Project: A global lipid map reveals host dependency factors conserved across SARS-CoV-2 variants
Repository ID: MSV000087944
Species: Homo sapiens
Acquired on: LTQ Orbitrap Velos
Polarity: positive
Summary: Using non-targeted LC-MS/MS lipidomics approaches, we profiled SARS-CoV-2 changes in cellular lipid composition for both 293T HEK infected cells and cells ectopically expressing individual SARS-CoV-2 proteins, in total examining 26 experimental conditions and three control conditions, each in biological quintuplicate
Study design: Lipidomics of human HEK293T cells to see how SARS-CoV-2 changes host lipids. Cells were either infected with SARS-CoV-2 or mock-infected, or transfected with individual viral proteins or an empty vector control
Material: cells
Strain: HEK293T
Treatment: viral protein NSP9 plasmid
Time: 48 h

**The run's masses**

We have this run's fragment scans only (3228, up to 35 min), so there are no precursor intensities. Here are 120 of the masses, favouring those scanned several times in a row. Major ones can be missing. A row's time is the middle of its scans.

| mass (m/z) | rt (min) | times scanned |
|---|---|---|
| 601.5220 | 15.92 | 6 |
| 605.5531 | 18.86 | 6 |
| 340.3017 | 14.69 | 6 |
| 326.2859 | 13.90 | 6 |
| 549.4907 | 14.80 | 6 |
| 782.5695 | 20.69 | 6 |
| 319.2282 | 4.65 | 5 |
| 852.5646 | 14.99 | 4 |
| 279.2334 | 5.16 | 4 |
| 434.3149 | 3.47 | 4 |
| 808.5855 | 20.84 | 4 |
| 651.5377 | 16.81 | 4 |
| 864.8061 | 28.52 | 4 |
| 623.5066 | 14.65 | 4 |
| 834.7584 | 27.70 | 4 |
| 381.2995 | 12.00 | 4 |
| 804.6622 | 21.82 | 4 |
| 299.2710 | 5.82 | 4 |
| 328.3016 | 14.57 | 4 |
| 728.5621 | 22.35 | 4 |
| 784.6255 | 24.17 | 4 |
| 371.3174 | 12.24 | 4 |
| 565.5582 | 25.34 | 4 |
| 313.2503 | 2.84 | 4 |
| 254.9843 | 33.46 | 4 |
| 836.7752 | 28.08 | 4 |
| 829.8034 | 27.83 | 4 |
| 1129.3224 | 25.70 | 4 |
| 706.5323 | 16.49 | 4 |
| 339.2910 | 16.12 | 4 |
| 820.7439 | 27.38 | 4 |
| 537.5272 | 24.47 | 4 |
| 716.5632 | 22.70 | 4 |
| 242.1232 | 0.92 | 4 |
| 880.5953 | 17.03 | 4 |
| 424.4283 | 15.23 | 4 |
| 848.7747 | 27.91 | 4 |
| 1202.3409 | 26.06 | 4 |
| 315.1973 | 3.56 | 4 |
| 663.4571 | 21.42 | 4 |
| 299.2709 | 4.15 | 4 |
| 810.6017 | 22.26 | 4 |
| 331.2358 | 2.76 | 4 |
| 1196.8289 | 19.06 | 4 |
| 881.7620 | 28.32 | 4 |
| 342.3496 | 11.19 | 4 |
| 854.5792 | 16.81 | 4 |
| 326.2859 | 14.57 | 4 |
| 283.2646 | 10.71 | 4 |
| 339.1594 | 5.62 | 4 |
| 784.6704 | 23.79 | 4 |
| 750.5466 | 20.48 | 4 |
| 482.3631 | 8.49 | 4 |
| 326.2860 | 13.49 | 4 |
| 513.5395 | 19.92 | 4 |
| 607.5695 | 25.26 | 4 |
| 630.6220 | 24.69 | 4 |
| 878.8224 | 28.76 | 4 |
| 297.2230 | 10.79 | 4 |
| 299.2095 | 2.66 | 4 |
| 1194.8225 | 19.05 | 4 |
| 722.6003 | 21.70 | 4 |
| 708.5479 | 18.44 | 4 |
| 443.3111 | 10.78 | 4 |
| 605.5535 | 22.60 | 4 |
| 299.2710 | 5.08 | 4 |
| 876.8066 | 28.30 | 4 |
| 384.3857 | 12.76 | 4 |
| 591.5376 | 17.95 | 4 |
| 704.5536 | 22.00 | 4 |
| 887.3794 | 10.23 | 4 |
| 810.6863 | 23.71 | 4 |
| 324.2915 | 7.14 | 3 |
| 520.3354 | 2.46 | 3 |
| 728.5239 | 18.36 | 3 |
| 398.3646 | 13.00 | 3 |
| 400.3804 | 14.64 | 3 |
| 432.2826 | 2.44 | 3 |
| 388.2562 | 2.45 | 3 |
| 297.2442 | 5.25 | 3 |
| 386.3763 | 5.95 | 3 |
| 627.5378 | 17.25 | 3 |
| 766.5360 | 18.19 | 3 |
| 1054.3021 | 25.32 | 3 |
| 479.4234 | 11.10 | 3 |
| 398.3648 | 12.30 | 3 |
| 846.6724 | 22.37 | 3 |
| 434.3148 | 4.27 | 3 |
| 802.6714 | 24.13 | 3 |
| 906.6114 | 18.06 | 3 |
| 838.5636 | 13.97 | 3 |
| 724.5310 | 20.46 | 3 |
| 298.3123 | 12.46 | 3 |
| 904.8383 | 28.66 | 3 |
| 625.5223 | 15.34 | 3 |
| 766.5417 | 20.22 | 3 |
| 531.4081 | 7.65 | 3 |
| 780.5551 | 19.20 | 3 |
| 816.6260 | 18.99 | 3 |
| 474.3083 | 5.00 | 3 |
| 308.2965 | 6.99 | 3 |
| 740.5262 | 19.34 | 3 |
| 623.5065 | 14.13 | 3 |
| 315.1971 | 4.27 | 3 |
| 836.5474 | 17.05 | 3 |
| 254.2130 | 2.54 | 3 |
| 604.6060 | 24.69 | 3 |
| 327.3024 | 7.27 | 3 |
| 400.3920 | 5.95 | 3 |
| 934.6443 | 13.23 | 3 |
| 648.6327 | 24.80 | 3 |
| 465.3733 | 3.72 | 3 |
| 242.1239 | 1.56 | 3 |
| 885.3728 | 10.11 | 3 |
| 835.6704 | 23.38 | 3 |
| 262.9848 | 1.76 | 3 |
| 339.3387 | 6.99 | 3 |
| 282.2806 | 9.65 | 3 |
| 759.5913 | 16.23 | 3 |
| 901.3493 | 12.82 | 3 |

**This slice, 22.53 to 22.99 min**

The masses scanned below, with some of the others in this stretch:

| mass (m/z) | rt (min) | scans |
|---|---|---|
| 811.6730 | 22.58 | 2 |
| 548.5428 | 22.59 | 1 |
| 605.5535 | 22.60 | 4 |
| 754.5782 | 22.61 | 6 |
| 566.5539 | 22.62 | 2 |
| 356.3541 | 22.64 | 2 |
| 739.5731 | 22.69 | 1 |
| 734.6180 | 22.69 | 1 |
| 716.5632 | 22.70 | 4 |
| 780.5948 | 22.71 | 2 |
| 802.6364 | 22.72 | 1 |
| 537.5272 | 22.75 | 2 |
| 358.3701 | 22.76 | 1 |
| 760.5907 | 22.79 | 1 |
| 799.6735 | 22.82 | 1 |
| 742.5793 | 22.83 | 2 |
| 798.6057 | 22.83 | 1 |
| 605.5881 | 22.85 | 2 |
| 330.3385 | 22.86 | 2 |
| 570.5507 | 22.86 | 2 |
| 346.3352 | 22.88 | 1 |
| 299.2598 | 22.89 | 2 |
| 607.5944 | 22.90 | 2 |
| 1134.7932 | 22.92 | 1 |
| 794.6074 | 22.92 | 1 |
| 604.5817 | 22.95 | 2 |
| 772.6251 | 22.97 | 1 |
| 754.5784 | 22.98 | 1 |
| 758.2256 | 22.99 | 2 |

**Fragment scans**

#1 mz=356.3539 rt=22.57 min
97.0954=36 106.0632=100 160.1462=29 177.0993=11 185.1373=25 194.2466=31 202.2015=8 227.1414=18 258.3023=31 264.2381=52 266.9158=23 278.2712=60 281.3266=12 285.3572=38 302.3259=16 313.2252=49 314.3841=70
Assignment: Composition C22H46NO2+; not identified further.

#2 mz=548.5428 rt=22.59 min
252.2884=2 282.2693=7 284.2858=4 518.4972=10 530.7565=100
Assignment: Composition C36H70NO2+; not identified further. This scan alone may not settle the call. Some main peaks are unassigned, so the spectrum may be mixed.

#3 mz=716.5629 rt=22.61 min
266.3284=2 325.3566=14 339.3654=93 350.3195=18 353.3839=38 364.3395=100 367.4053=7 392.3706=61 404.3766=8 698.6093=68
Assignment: Ion formula probably C40H79NO7P+. This scan alone may not settle the call. Some main peaks are unassigned, so the spectrum may be mixed.

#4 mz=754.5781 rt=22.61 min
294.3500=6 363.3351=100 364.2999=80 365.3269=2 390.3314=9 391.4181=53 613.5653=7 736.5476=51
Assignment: Composition C43H81NO7P+; not identified further. This scan alone may not settle the call.

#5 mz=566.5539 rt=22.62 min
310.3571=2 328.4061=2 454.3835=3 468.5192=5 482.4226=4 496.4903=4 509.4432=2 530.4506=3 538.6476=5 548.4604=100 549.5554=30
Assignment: Ion formula probably C36H72NO3+. Some main peaks are unassigned, so the spectrum may be mixed.

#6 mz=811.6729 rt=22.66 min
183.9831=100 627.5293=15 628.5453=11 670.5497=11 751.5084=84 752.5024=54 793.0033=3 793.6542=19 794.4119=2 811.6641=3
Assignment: Ion formula probably C47H92N2O6P+. This scan alone may not settle the call. Some main peaks are unassigned, so the spectrum may be mixed.

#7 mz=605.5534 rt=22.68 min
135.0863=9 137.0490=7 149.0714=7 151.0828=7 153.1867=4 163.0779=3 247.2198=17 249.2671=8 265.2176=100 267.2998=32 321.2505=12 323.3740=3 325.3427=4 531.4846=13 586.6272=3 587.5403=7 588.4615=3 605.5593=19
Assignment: Ion formula probably C39H73O4+.

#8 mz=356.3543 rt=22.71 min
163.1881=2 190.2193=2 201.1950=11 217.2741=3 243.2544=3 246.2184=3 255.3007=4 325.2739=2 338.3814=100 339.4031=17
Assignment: Ion formula probably C22H46NO2+. Some main peaks are unassigned, so the spectrum may be mixed.

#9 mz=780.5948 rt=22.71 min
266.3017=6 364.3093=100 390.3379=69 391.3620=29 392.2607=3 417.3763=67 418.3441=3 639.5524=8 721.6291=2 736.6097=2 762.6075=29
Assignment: Ion formula probably C45H83NO7P+. This scan alone may not settle the call.

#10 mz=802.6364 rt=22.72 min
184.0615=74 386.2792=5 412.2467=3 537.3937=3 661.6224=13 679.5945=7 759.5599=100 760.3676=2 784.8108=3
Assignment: Ion formula probably C45H89NO8P+. Some main peaks are unassigned, so the spectrum may be mixed.

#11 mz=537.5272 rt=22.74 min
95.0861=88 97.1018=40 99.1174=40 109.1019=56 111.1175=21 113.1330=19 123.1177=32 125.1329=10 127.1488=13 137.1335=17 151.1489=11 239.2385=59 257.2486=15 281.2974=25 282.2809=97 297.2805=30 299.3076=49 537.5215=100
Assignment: Low-mass fragments fit 123.1177 C9H15+, 109.1019 C8H13+, 99.1174 C7H15+, 97.1018 C7H13+, 95.0861 C7H11+.

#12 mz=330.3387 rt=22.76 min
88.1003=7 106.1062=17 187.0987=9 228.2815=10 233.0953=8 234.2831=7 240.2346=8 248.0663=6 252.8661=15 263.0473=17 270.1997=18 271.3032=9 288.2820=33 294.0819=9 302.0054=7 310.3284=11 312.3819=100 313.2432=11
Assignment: Ion formula probably C20H44NO2+. Some main peaks are unassigned, so the spectrum may be mixed.

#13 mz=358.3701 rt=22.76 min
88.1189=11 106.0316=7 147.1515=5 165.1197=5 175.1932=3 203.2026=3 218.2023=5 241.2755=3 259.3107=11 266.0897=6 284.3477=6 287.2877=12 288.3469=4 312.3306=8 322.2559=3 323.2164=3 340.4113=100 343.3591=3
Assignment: Ion formula probably C22H48NO2+.

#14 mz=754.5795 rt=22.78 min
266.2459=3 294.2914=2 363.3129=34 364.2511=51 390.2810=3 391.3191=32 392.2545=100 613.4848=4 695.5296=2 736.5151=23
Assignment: Composition C43H81NO7P+; not identified further. This scan alone may not settle the call.

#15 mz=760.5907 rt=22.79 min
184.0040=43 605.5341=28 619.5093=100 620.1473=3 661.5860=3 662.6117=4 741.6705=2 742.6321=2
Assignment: Ion formula probably C42H83NO8P+. This scan alone may not settle the call.

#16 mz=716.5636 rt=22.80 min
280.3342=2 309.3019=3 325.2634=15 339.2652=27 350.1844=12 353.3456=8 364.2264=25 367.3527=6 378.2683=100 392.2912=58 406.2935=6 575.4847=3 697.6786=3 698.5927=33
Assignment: Composition C40H79NO7P+; not identified further. This scan alone may not settle the call.

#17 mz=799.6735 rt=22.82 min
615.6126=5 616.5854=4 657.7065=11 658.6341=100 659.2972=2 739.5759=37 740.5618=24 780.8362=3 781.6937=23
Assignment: Ion C46H92N2O6P+, likely [M+H]+ of C46H91N2O6P; structure open. This scan alone may not settle the call.

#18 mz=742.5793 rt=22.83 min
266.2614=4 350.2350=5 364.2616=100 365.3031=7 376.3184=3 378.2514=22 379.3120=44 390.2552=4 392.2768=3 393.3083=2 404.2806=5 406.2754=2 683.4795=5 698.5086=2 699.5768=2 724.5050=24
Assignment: Tentatively the lipid PE 37:1 (C42H82NO8P, [M+H-H2O]+).

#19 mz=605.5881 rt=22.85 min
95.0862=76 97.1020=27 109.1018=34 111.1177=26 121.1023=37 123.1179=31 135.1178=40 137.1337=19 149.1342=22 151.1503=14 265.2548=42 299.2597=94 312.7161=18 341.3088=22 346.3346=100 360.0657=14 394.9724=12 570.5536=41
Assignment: Reads as inorganic or metal-containing ion. This scan alone may not settle the call.

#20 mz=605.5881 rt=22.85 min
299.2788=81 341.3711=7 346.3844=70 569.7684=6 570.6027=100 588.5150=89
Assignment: Reads as inorganic or metal-containing ion. This scan alone may not settle the call.

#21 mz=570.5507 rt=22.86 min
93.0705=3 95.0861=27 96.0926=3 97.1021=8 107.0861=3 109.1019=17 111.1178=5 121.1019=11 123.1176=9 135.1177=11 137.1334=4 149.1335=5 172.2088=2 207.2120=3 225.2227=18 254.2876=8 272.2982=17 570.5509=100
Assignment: Ion formula probably C35H72NO4+. This scan alone may not settle the call.

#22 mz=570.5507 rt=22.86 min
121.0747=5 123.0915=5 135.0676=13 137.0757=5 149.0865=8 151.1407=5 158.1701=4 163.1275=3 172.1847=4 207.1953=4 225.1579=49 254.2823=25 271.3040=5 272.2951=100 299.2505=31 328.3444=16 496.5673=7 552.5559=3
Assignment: Ion formula probably C35H72NO4+. This scan alone may not settle the call.

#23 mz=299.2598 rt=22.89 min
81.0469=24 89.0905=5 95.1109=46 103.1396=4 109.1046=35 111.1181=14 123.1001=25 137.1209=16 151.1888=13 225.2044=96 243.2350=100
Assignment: Composition C18H35O3+; not identified further. This scan alone may not settle the call. Some main peaks are unassigned, so the spectrum may be mixed.

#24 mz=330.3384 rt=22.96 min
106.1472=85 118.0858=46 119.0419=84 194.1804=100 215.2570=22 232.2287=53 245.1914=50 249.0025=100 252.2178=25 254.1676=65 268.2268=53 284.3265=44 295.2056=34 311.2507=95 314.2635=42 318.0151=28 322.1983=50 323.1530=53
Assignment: Ion formula probably C20H44NO2+. Some main peaks are unassigned, so the spectrum may be mixed.

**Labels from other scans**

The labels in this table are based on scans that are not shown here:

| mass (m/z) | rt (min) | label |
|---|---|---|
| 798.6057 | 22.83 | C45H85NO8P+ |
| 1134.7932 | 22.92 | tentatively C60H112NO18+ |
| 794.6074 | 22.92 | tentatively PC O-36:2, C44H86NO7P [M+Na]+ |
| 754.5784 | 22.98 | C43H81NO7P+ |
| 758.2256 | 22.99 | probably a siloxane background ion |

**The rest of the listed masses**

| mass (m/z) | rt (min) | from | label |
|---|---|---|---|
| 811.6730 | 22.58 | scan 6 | tentatively C47H92N2O6P+ (the spectrum may be mixed) |
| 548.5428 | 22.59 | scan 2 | probably C36H70NO2+ (the spectrum may be mixed) |
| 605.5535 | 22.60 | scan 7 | tentatively C39H73O4+ |
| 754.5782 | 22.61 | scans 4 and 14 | probably C43H81NO7P+ |
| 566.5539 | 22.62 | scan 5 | tentatively C36H72NO3+ (the spectrum may be mixed) |
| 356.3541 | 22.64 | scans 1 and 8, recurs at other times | probably C22H46NO2+ (perhaps background, or a peak's tail) |
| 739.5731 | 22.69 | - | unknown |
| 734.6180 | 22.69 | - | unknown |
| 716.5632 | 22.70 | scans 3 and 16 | tentatively C40H79NO7P+ (the spectrum may be mixed) |
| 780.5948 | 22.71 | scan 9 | tentatively C45H83NO7P+ |
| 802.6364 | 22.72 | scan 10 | tentatively C45H89NO8P+ (the spectrum may be mixed) |
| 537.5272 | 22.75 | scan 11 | unknown |
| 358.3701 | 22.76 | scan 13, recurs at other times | tentatively C22H48NO2+ (perhaps background, or a peak's tail) |
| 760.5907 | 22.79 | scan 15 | tentatively C42H83NO8P+ |
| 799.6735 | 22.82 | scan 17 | probably C46H91N2O6P [M+H]+ |
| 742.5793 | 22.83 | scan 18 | tentatively PE 37:1, C42H82NO8P [M+H-H2O]+ |
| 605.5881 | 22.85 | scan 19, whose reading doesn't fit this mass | unknown |
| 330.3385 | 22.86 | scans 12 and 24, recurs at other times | tentatively C20H44NO2+ (the spectrum may be mixed) (perhaps background, or a peak's tail) |
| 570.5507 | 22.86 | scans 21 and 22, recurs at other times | tentatively C35H72NO4+ (perhaps background, or a peak's tail) |
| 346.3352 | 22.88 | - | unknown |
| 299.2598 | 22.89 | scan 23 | probably C18H35O3+ (the spectrum may be mixed) |
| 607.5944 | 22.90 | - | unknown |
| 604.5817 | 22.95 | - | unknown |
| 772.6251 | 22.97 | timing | probably [M+H]+ of the molecule that gives 794.6074 (tentatively PC O-36:2) |

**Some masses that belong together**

- At 22.92 min, 2 masses probably come from one molecule, tentatively PC O-36:2 (C44H86NO7P): 794.6074 [M+Na]+ and 772.6251 [M+H]+.